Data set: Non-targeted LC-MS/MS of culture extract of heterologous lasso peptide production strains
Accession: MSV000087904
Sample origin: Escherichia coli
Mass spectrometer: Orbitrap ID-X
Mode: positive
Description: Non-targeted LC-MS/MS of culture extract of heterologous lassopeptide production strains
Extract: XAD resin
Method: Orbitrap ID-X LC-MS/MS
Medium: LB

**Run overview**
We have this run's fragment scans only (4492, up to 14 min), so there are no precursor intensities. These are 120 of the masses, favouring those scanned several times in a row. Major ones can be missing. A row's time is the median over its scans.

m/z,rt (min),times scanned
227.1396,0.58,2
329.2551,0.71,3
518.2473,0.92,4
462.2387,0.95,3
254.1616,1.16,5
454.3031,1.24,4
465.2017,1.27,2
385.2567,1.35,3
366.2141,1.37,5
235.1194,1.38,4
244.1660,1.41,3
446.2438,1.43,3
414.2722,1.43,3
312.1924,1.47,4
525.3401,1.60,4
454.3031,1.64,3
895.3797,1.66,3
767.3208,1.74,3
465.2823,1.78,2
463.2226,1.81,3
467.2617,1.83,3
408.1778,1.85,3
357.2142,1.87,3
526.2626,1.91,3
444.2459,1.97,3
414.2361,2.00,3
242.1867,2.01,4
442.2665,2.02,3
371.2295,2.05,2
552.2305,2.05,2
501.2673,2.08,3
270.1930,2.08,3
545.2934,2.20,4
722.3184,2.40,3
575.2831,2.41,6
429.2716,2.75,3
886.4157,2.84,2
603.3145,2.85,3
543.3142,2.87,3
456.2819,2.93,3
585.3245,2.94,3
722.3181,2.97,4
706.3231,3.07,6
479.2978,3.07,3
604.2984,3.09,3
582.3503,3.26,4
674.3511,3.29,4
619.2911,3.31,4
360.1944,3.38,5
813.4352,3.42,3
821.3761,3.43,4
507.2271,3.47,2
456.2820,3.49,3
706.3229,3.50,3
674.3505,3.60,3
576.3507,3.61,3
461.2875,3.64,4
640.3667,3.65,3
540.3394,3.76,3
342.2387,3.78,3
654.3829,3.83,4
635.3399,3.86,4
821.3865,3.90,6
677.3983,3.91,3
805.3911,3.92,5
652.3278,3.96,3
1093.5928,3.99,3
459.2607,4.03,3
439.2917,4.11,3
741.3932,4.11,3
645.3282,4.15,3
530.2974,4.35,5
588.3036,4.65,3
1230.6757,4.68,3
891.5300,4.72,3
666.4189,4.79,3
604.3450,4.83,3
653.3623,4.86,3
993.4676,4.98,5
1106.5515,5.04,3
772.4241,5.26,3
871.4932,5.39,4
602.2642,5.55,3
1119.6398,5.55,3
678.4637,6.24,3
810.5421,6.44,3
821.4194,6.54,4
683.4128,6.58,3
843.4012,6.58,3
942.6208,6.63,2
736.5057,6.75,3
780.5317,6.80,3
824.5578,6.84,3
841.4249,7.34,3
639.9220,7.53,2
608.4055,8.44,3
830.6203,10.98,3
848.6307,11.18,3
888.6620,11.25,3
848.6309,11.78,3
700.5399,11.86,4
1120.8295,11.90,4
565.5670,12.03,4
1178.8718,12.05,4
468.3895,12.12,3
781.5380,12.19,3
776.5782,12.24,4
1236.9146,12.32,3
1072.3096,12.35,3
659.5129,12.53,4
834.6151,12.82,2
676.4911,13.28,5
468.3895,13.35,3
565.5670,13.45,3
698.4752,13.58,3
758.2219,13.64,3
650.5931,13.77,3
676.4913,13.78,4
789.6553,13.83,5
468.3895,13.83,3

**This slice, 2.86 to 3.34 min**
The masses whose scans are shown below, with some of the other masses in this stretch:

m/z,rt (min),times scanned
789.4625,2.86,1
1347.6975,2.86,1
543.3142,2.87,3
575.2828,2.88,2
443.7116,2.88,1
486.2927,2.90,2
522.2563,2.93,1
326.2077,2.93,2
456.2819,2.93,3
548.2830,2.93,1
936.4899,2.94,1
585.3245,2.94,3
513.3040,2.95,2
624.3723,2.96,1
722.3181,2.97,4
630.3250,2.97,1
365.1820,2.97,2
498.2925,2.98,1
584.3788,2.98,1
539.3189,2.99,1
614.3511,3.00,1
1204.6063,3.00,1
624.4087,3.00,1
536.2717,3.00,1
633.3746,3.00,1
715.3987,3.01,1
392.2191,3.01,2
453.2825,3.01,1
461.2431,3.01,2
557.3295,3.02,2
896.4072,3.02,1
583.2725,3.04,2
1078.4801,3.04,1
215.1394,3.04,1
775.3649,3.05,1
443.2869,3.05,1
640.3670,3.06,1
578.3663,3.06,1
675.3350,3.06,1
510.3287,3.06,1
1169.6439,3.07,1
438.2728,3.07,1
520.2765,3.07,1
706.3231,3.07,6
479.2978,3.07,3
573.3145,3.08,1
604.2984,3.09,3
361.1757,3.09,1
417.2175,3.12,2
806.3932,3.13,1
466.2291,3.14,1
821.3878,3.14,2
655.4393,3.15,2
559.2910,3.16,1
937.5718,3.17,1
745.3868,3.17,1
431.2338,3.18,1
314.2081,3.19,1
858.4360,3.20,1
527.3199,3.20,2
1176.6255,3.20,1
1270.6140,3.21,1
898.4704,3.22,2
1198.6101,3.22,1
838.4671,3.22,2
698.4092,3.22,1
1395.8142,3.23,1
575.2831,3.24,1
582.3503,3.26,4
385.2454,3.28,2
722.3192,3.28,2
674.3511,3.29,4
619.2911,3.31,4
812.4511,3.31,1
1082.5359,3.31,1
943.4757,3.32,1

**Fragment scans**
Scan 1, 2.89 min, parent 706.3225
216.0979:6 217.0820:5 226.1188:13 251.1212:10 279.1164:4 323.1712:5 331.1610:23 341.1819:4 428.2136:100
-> Likely formula C32H47N7O9S ([M+H]+, ion C32H48N7O9S+). Confidence 0.94. Likely class: Polypeptides.
Possible structures for C32H47N7O9S [M+H]+ (probability): CSCCC(N)C(=O)NC(Cc1ccccc1)C(=O)N1CCCC1C(=O)N1CCCC1C(=O)NC(CCC(N)=O)C(=O)NC(CO)C(=O)O (in silico): 0.19 | not listed: 0.81
Peak formulas, by exact mass: 216.0979 = C8H14N3O4+ | 217.0820 = C8H13N2O5+ | 226.1188 = C10H16N3O3+ | 251.1212 = C13H19N2OS+ | 331.1610 = C13H23N4O6+ | 428.2136 = C18H30N5O7+

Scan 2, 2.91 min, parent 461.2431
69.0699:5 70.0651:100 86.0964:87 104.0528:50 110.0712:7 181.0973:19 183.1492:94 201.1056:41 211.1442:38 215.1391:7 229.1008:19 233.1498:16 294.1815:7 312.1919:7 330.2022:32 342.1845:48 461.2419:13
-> Likely formula C20H36N4O6S ([M+H]+, ion C20H37N4O6S+). Confidence 0.99.
Peak formulas, by exact mass: 69.0699 = C5H9+ | 70.0651 = C4H8N+ | 86.0964 = C5H12N+ | 104.0528 = C4H10NS+ | 110.0712 = C5H8N3+ | 181.0973 = C9H13N2O2+ | 183.1492 = C10H19N2O+ | 201.1056 = C9H17N2OS+ | 211.1442 = C11H19N2O2+ | 215.1391 = C10H19N2O3+ | 233.1498 = C10H21N2O4+ | 294.1815 = C15H24N3O3+ | 312.1919 = C15H26N3O4+ | 330.2022 = C15H28N3O5+ | 342.1845 = C16H28N3O3S+ | 461.2419 = C20H37N4O6S+ (precursor)

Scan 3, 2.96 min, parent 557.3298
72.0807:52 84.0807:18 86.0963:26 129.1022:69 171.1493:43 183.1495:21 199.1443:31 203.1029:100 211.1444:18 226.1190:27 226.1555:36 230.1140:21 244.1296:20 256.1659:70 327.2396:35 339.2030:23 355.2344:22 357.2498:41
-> Likely formula C25H44N6O8 ([M+H]+, ion C25H45N6O8+). Confidence 0.86.
Peak formulas, by exact mass: 72.0807 = C4H10N+ | 84.0807 = C5H10N+ | 86.0963 = C5H12N+ | 129.1022 = C6H13N2O+ | 171.1493 = C9H19N2O+ | 183.1495 = C10H19N2O+ | 199.1443 = C10H19N2O2+ | 203.1029 = C8H15N2O4+ | 211.1444 = C11H19N2O2+ | 226.1190 = C10H16N3O3+ | 226.1555 = C11H20N3O2+ | 230.1140 = C9H16N3O4+ | 244.1296 = C10H18N3O4+ | 256.1659 = C12H22N3O3+ | 327.2396 = C16H31N4O3+ | 339.2030 = C16H27N4O4+ | 355.2344 = C17H31N4O4+ | 357.2498 = C17H33N4O4+

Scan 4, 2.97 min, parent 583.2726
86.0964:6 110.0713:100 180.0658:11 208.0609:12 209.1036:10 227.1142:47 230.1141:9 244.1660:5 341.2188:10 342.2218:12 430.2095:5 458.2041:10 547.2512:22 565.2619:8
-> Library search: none. Ranked ion formulas (unconfirmed): C25H39N6O10+ 0.33. Neutral losses: 2 H2O to 547.2512. Small ions: 110.0713 C5H8N3+, 86.0964 C5H12N+. Commonly read as 110.0713 (histidine immonium), though other structures fit.

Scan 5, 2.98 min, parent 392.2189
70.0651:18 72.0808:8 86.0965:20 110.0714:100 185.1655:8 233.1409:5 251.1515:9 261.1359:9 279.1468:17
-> Ion formula probably C20H30N3O5+. Confidence 0.54. Likely class: Carboxylic acids and derivatives.
Peak formulas, by exact mass: 70.0651 = C4H8N+ | 72.0808 = C4H10N+ | 86.0965 = C5H12N+ | 110.0714 = C5H8N3+ | 185.1655 = C10H21N2O+ | 279.1468 = C15H21NO4+•

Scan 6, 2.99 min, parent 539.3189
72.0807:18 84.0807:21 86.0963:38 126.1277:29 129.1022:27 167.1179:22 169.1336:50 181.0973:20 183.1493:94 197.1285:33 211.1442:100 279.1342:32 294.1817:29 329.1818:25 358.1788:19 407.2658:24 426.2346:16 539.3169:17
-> Ion formula probably C25H43N6O7+. Confidence 0.57.
Peak formulas, by exact mass: 72.0807 = C4H10N+ | 84.0807 = C5H10N+ | 86.0963 = C5H12N+ | 126.1277 = C8H16N+ | 129.1022 = C6H13N2O+ | 167.1179 = C9H15N2O+ | 169.1336 = C9H17N2O+ | 181.0973 = C9H13N2O2+ | 183.1493 = C10H19N2O+ | 197.1285 = C10H17N2O2+ | 211.1442 = C11H19N2O2+ | 294.1817 = C15H24N3O3+ | 329.1818 = C14H25N4O5+ | 358.1788 = C21H26O5+• | 407.2658 = C21H35N4O4+ | 426.2346 = C19H32N5O6+ | 539.3169 = C25H43N6O7+ (precursor)

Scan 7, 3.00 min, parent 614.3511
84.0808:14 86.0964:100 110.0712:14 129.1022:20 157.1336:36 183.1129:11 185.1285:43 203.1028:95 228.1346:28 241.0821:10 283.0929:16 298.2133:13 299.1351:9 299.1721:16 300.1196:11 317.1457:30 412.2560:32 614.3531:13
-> Likely formula C27H47N7O9 ([M+H]+, ion C27H48N7O9+). Confidence 1.00.
Peak formulas, by exact mass: 84.0808 = C5H10N+ | 86.0964 = C5H12N+ | 110.0712 = C5H8N3+ | 129.1022 = C6H13N2O+ | 157.1336 = C8H17N2O+ | 183.1129 = C9H15N2O2+ | 185.1285 = C9H17N2O2+ | 203.1028 = C8H15N2O4+ | 228.1346 = C10H18N3O3+ | 241.0821 = C10H13N2O5+ | 298.2133 = C15H28N3O3+ | 299.1351 = C12H19N4O5+ | 299.1721 = C13H23N4O4+ | 317.1457 = C12H21N4O6+ | 412.2560 = C19H34N5O5+ | 614.3531 = C27H48N7O9+ (precursor)

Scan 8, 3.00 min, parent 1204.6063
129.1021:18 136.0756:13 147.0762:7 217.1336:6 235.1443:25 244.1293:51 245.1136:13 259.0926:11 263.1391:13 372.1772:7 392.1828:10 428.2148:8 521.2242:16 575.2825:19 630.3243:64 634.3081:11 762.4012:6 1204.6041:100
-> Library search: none. Formula: undetermined. Small ions: 147.0762 C5H11N2O3+, 136.0756 C8H10NO+, 129.1021 C6H13N2O+. Commonly read as 136.0756 (tyrosine immonium), though other structures fit.

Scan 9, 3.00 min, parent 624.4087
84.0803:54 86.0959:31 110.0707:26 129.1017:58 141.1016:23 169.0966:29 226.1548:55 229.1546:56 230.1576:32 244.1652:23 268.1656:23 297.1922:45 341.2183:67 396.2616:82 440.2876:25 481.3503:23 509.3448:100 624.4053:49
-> Likely formula C30H53N7O7 ([M+H]+, ion C30H54N7O7+). Confidence 0.99.
Peak formulas, by exact mass: 84.0803 = C5H10N+ | 86.0959 = C5H12N+ | 110.0707 = C5H8N3+ | 129.1017 = C6H13N2O+ | 141.1016 = C7H13N2O+ | 169.0966 = C8H13N2O2+ | 226.1548 = C11H20N3O2+ | 229.1546 = C11H21N2O3+ | 244.1652 = C11H22N3O3+ | 268.1656 = C13H22N3O3+ | 297.1922 = C14H25N4O3+ | 341.2183 = C16H29N4O4+ | 440.2876 = C21H38N5O5+ | 509.3448 = C25H45N6O5+ | 624.4053 = C30H54N7O7+ (precursor)

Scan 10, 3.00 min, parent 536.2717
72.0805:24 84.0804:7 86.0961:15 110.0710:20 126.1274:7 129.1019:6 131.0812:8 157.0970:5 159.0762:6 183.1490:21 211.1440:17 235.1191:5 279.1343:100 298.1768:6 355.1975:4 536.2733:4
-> Ion formula probably C25H38N5O8+. Confidence 0.79.
Peak formulas, by exact mass: 72.0805 = C4H10N+ | 84.0804 = C5H10N+ | 86.0961 = C5H12N+ | 110.0710 = C5H8N3+ | 126.1274 = C8H16N+ | 129.1019 = C6H13N2O+ | 131.0812 = C5H11N2O2+ | 157.0970 = C7H13N2O2+ | 159.0762 = C6H11N2O3+ | 183.1490 = C10H19N2O+ | 211.1440 = C11H19N2O2+ | 235.1191 = C11H15N4O2+ | 279.1343 = C14H19N2O4+ | 298.1768 = C14H24N3O4+ | 355.1975 = C16H27N4O5+ | 536.2733 = C25H38N5O8+ (precursor)

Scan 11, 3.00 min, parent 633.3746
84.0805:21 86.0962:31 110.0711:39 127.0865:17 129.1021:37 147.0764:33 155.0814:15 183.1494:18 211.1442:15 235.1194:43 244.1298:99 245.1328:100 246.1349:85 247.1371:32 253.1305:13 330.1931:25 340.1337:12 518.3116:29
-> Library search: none. Formula: undetermined. Small ions: 155.0814 C7H11N2O2+, 147.0764 C5H11N2O3+, 129.1021 C6H13N2O+, 127.0865 C6H11N2O+, 110.0711 C5H8N3+, 86.0962 C5H12N+, 84.0805 C5H10N+. Commonly read as 110.0711 (histidine immonium), 86.0962 (leucine or isoleucine immonium), 84.0805 (lysine or pipecolate immonium), though other structures fit.

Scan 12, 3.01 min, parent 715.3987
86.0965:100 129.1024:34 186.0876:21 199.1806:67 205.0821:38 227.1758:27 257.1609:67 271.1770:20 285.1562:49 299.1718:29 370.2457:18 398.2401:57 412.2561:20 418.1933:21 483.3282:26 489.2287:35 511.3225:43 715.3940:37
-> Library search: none. Ranked ion formulas (unconfirmed): C30H59N4O15+ 0.08. Small ions: 129.1024 C6H13N2O+, 86.0965 C5H12N+. Commonly read as 86.0965 (leucine or isoleucine immonium), though other structures fit.

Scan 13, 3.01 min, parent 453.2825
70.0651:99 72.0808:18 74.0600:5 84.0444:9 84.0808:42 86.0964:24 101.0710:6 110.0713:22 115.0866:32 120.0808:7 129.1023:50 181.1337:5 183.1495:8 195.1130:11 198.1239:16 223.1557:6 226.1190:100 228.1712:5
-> Likely formula C21H36N6O5 ([M+H]+, ion C21H37N6O5+). Confidence 0.98.
Possible structures for C21H36N6O5 [M+H]+ (probability): CC(C)C1NC(=O)C(CCCCN)NC(=O)C(CCC(N)=O)NC(=O)C2CCCN2C1=O (in silico): 0.07 | CC(C)C1NC(=O)C(CCC(N)=O)NC(=O)C2CCCN2C(=O)C(CCCCN)NC1=O (in silico): 0.04 | not listed: 0.89
Peak formulas, by exact mass: 70.0651 = C4H8N+ | 72.0808 = C4H10N+ | 74.0600 = C3H8NO+ | 84.0444 = C4H6NO+ | 84.0808 = C5H10N+ | 86.0964 = C5H12N+ | 101.0710 = C4H9N2O+ | 110.0713 = C5H8N3+ | 115.0866 = C5H11N2O+ | 120.0808 = C8H10N+ | 129.1023 = C6H13N2O+ | 181.1337 = C10H17N2O+ | 183.1495 = C10H19N2O+ | 195.1130 = C10H15N2O2+ | 198.1239 = C9H16N3O2+ | 223.1557 = C11H19N4O+ | 226.1190 = C10H16N3O3+ | 228.1712 = C11H22N3O2+

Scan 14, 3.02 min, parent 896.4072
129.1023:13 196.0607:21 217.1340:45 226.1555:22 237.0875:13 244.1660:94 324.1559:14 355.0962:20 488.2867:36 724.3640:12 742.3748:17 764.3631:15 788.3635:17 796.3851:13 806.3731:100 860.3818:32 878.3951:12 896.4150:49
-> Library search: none. Formula: undetermined. Neutral losses: H2O to 878.3951, C5H8O4 to 764.3631. Small ions: 129.1023 C6H13N2O+.

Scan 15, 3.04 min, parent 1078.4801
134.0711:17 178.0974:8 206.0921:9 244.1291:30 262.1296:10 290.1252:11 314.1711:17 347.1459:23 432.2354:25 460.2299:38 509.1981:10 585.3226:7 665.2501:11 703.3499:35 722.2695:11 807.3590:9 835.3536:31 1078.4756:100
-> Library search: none. Formula: undetermined. Small ions: 134.0711 C7H8N3+.

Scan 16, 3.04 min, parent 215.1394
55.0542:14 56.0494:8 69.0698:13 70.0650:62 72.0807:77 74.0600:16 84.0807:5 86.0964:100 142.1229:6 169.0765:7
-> Ion formula C10H19N2O3+; adduct and structure open. Possibly formed in the source. Confidence 1.00.
Peak formulas, by exact mass: 55.0542 = C4H7+ | 56.0494 = C3H6N+ | 69.0698 = C5H9+ | 70.0650 = C4H8N+ | 72.0807 = C4H10N+ | 74.0600 = C3H8NO+ | 84.0807 = C5H10N+ | 86.0964 = C5H12N+ | 142.1229 = C8H16NO+ (loss of C2H3NO2)

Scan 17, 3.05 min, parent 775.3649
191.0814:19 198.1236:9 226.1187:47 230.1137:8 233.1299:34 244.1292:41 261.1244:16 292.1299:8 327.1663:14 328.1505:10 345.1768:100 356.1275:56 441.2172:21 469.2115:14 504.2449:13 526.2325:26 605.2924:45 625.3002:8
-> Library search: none. Formula: undetermined.

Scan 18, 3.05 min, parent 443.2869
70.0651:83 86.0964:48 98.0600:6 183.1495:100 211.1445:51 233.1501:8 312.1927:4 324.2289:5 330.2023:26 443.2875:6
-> Likely formula C21H38N4O6 ([M+H]+, ion C21H39N4O6+). Confidence 1.00. Likely class: Polypeptides.
Possible structures for C21H38N4O6 [M+H]+ (probability): CCC(C)C(N)C(=O)N1CCCC1C(=O)NC(C(=O)NC(C(=O)O)C(C)O)C(C)CC (in silico): 0.06 | CCC(C)C(N)C(=O)N1CCCC1C(=O)NC(CC(C)C)C(=O)NC(C(=O)O)C(C)O (in silico): 0.04 | not listed: 0.90
Peak formulas, by exact mass: 70.0651 = C4H8N+ | 86.0964 = C5H12N+ | 98.0600 = C5H8NO+ | 183.1495 = C10H19N2O+ | 211.1445 = C11H19N2O2+ | 233.1501 = C10H21N2O4+ | 312.1927 = C15H26N3O4+ | 324.2289 = C17H30N3O3+ | 330.2023 = C15H28N3O5+ | 443.2875 = C21H39N4O6+ (precursor)

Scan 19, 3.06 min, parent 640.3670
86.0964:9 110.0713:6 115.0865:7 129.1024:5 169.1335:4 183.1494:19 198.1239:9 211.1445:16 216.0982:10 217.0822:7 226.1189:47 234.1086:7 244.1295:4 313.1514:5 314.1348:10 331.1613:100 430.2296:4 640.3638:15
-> Likely formula C29H49N7O9 ([M+H]+, ion C29H50N7O9+). Confidence 0.95.
Peak formulas, by exact mass: 86.0964 = C5H12N+ | 110.0713 = C5H8N3+ | 115.0865 = C5H11N2O+ | 129.1024 = C6H13N2O+ | 169.1335 = C9H17N2O+ | 183.1494 = C10H19N2O+ | 198.1239 = C9H16N3O2+ | 211.1445 = C11H19N2O2+ | 217.0822 = C8H13N2O5+ | 226.1189 = C10H16N3O3+ | 234.1086 = C8H16N3O5+ | 313.1514 = C13H21N4O5+ | 331.1613 = C13H23N4O6+ | 430.2296 = C18H32N5O7+ | 640.3638 = C29H50N7O9+ (precursor)

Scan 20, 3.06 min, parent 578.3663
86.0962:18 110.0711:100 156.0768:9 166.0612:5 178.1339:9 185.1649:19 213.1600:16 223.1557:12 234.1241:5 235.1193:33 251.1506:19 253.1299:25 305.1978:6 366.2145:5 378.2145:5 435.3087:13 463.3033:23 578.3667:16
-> Likely formula C28H47N7O6 ([M+H]+, ion C28H48N7O6+). Confidence 1.00.
Peak formulas, by exact mass: 86.0962 = C5H12N+ | 110.0711 = C5H8N3+ | 156.0768 = C6H10N3O2+ | 166.0612 = C7H8N3O2+ | 178.1339 = C10H16N3+ | 185.1649 = C10H21N2O+ | 213.1600 = C11H21N2O2+ | 223.1557 = C11H19N4O+ | 234.1241 = C12H16N3O2+ | 235.1193 = C11H15N4O2+ | 251.1506 = C12H19N4O2+ | 253.1299 = C11H17N4O3+ | 305.1978 = C16H25N4O2+ | 366.2145 = C17H28N5O4+ | 378.2145 = C18H28N5O4+ | 463.3033 = C23H39N6O4+ | 578.3667 = C28H48N7O6+ (precursor)

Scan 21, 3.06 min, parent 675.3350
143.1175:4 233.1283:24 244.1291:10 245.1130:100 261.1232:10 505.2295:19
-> Likely formula C32H46N6O10 ([M+H]+, ion C32H47N6O10+). Confidence 0.96.
Peak formulas, by exact mass: 143.1175 = C7H15N2O+ | 233.1283 = C13H17N2O2+ | 244.1291 = C10H18N3O4+ | 245.1130 = C10H17N2O5+ | 261.1232 = C14H17N2O3+ | 505.2295 = C24H33N4O8+

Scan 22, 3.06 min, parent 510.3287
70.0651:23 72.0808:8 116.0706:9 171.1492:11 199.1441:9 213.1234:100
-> [M+H]+ of C25H43N5O6; a weak lead is CC(C)C(N)C(=O)NC(C(=O)NC(C(=O)N1CCCC1C(=O)N1CCCC1C(=O)O)C(C)C)C(C)C or something close to it. Confidence 0.66. Likely class: Polypeptides.
Peak formulas, by exact mass: 70.0651 = C4H8N+ | 72.0808 = C4H10N+ | 116.0706 = C5H10NO2+ | 171.1492 = C9H19N2O+ | 199.1441 = C10H19N2O2+ | 213.1234 = C10H17N2O3+

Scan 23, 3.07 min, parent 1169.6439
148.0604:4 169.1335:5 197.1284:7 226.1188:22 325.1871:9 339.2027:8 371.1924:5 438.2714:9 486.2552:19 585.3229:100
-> Ion formula probably C52H89N12O18+. Another ion of the same compound would help confirm this. Some main peaks are unassigned, so the spectrum may be mixed.

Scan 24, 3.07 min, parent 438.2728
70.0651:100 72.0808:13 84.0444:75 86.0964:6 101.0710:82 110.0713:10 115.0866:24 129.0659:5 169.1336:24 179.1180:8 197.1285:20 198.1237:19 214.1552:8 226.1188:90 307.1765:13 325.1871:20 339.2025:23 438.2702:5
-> Likely formula C21H35N5O5 ([M+H]+, ion C21H36N5O5+). Confidence 0.99. Likely class: Carboxylic acids and derivatives.
Peak formulas, by exact mass: 70.0651 = C4H8N+ | 72.0808 = C4H10N+ | 84.0444 = C4H6NO+ | 86.0964 = C5H12N+ | 101.0710 = C4H9N2O+ | 110.0713 = C5H8N3+ | 115.0866 = C5H11N2O+ | 129.0659 = C5H9N2O2+ | 169.1336 = C9H17N2O+ | 179.1180 = C10H15N2O+ | 197.1285 = C10H17N2O2+ | 198.1237 = C9H16N3O2+ | 214.1552 = C10H20N3O2+ | 226.1188 = C10H16N3O3+ | 307.1765 = C15H23N4O3+ | 325.1871 = C15H25N4O4+ | 339.2025 = C16H27N4O4+ (loss of C5H9NO) | 438.2702 = C21H36N5O5+ (precursor)

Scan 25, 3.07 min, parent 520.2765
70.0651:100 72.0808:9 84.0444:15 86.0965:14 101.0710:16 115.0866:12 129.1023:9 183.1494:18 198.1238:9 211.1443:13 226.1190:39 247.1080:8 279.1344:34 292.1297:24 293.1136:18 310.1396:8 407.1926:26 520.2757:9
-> Likely formula C25H37N5O7 ([M+H]+, ion C25H38N5O7+). Confidence 0.99.
Peak formulas, by exact mass: 70.0651 = C4H8N+ | 72.0808 = C4H10N+ | 84.0444 = C4H6NO+ | 86.0965 = C5H12N+ | 101.0710 = C4H9N2O+ | 115.0866 = C5H11N2O+ | 129.1023 = C6H13N2O+ | 183.1494 = C10H19N2O+ | 198.1238 = C9H16N3O2+ | 211.1443 = C11H19N2O2+ | 226.1190 = C10H16N3O3+ | 247.1080 = C13H15N2O3+ | 279.1344 = C14H19N2O4+ | 292.1297 = C14H18N3O4+ | 293.1136 = C14H17N2O5+ | 310.1396 = C14H20N3O5+ | 407.1926 = C19H27N4O6+ | 520.2757 = C25H38N5O7+ (precursor)

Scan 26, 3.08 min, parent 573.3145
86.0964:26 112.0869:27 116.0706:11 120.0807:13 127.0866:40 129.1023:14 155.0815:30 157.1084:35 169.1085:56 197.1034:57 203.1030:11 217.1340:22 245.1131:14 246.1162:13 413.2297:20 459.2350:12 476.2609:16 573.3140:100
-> [M+H]+ of C27H40N8O6; a weak lead is NC(N)=NCCCC(N)C(=O)NCC(=O)N1CCCC1C(=O)NC(Cc1ccccc1)C(=O)N1CCCC1C(=O)O or something close to it. Confidence 0.51.
Possible structures for C27H40N8O6 [M+H]+ (probability): NC(N)=NCCCC(N)C(=O)NCC(=O)N1CCCC1C(=O)NC(Cc1ccccc1)C(=O)N1CCCC1C(=O)O: 0.14 | not listed: 0.86
Peak formulas, by exact mass: 86.0964 = C5H12N+ | 112.0869 = C5H10N3+ | 116.0706 = C5H10NO2+ | 120.0807 = C8H10N+ | 127.0866 = C6H11N2O+ | 129.1023 = C6H13N2O+ | 155.0815 = C7H11N2O2+ | 157.1084 = C6H13N4O+ | 169.1085 = C7H13N4O+ | 197.1034 = C8H13N4O2+ | 217.1340 = C13H17N2O+ | 245.1131 = C10H17N2O5+ | 413.2297 = C21H29N6O3+ | 459.2350 = C22H31N6O5+ | 476.2609 = C22H34N7O5+ (loss of C5H7NO) | 573.3140 = C27H41N8O6+ (precursor)

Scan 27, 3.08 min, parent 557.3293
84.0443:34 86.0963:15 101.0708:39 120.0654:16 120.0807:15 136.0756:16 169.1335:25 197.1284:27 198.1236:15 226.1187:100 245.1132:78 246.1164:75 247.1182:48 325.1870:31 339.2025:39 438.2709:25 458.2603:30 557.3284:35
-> Likely formula C25H44N6O8 ([M+H]+, ion C25H45N6O8+). Confidence 0.99. Likely class: Polypeptides.
Peak formulas, by exact mass: 84.0443 = C4H6NO+ | 86.0963 = C5H12N+ | 101.0708 = C4H9N2O+ | 120.0654 = C4H10NO3+ | 120.0807 = C8H10N+ | 136.0756 = C8H10NO+ | 169.1335 = C9H17N2O+ | 197.1284 = C10H17N2O2+ | 198.1236 = C9H16N3O2+ | 226.1187 = C10H16N3O3+ | 245.1132 = C10H17N2O5+ | 438.2709 = C21H36N5O5+ | 458.2603 = C20H36N5O7+ (loss of C5H9NO) | 557.3284 = C25H45N6O8+ (precursor)

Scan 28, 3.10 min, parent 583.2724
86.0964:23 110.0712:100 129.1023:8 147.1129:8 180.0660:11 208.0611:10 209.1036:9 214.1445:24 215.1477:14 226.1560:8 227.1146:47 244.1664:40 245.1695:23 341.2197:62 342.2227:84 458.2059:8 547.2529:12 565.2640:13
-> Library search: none. Ranked ion formulas (unconfirmed): C25H39N6O10+ 0.12. Small ions: 147.1129 C6H15N2O2+, 129.1023 C6H13N2O+, 110.0712 C5H8N3+, 86.0964 C5H12N+. Commonly read as 110.0712 (histidine immonium), 86.0964 (leucine or isoleucine immonium), though other structures fit.

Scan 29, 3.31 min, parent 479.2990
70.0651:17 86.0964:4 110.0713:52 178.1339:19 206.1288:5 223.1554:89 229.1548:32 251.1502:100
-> Ion formula C23H39N6O5+; adduct and structure open. Confidence 0.94.
Peak formulas, by exact mass: 70.0651 = C4H8N+ | 86.0964 = C5H12N+ | 110.0713 = C5H8N3+ | 178.1339 = C10H16N3+ | 206.1288 = C11H16N3O+ | 223.1554 = C11H19N4O+ | 229.1548 = C11H21N2O3+ | 251.1502 = C12H19N4O2+

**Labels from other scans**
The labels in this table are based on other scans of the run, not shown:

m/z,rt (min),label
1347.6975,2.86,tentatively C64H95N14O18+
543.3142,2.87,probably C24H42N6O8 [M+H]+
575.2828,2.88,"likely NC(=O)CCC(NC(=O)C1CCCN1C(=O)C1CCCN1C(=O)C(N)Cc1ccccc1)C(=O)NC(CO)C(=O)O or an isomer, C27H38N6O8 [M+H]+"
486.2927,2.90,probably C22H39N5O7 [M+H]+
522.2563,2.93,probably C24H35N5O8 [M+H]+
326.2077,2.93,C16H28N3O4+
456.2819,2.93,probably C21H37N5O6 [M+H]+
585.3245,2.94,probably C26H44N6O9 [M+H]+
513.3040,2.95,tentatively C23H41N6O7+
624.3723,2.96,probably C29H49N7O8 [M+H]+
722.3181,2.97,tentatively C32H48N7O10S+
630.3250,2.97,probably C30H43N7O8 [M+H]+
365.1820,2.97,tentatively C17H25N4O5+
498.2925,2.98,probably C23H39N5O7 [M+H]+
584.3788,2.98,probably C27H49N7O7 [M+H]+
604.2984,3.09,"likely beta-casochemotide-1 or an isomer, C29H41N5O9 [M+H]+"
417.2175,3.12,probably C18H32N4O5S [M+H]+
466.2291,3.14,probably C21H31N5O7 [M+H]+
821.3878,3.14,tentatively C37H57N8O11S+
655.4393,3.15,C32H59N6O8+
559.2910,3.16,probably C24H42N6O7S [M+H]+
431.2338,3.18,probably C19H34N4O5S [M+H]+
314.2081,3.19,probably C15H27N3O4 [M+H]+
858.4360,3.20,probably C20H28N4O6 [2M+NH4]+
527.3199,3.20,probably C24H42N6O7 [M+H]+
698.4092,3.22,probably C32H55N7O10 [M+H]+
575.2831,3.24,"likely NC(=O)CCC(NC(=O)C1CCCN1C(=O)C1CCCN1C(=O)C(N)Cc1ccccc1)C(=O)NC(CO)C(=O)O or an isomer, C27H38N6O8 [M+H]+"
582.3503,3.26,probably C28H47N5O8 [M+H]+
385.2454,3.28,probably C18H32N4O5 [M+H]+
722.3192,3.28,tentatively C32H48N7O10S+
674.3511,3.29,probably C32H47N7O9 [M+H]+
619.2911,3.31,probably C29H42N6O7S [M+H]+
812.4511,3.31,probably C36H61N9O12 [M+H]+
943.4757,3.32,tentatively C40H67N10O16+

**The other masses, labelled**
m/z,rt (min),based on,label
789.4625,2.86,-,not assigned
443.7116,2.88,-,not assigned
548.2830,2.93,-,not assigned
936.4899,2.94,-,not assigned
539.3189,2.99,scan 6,tentatively C25H43N6O7+
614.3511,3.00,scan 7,probably C27H47N7O9 [M+H]+
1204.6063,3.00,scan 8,not assigned
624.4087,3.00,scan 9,probably C30H53N7O7 [M+H]+
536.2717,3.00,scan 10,tentatively C25H38N5O8+
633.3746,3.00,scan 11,not assigned
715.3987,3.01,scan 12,not assigned
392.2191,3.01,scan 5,tentatively C20H30N3O5+
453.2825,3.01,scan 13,probably C21H36N6O5 [M+H]+
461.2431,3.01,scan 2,probably C20H36N4O6S [M+H]+
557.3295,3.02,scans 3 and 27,probably C25H44N6O8 [M+H]+
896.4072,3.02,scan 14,not assigned
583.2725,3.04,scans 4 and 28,not assigned
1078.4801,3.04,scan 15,not assigned
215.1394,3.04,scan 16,C10H19N2O3+
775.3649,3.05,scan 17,not assigned
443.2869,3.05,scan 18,probably C21H38N4O6 [M+H]+
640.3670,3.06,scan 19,probably C29H49N7O9 [M+H]+
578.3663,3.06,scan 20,probably C28H47N7O6 [M+H]+
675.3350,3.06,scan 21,probably C32H46N6O10 [M+H]+
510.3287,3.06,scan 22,"tentatively CC(C)C(N)C(=O)NC(C(=O)NC(C(=O)N1CCCC1C(=O)N1CCCC1C(=O)O)C(C)C)C(C)C or an isomer, C25H43N5O6 [M+H]+"
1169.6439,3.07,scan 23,tentatively C52H89N12O18+ (the spectrum may be mixed)
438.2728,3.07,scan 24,probably C21H35N5O5 [M+H]+
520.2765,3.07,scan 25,probably C25H37N5O7 [M+H]+
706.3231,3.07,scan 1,probably C32H47N7O9S [M+H]+
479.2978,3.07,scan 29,C23H39N6O5+
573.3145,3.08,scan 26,"tentatively NC(N)=NCCCC(N)C(=O)NCC(=O)N1CCCC1C(=O)NC(Cc1ccccc1)C(=O)N1CCCC1C(=O)O or an isomer, C27H40N8O6 [M+H]+"
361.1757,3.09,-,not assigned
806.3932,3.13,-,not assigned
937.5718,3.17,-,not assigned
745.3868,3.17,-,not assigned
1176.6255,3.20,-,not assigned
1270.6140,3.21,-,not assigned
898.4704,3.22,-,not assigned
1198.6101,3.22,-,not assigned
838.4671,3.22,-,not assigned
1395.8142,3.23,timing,probably [2M+H]+ of the molecule that gives 698.4092 (C32H55N7O10)
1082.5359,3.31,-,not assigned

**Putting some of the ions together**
- At 3.22 min, 2 masses probably come from one molecule, C32H55N7O10: 698.4092 [M+H]+ and 1395.8142 [2M+H]+.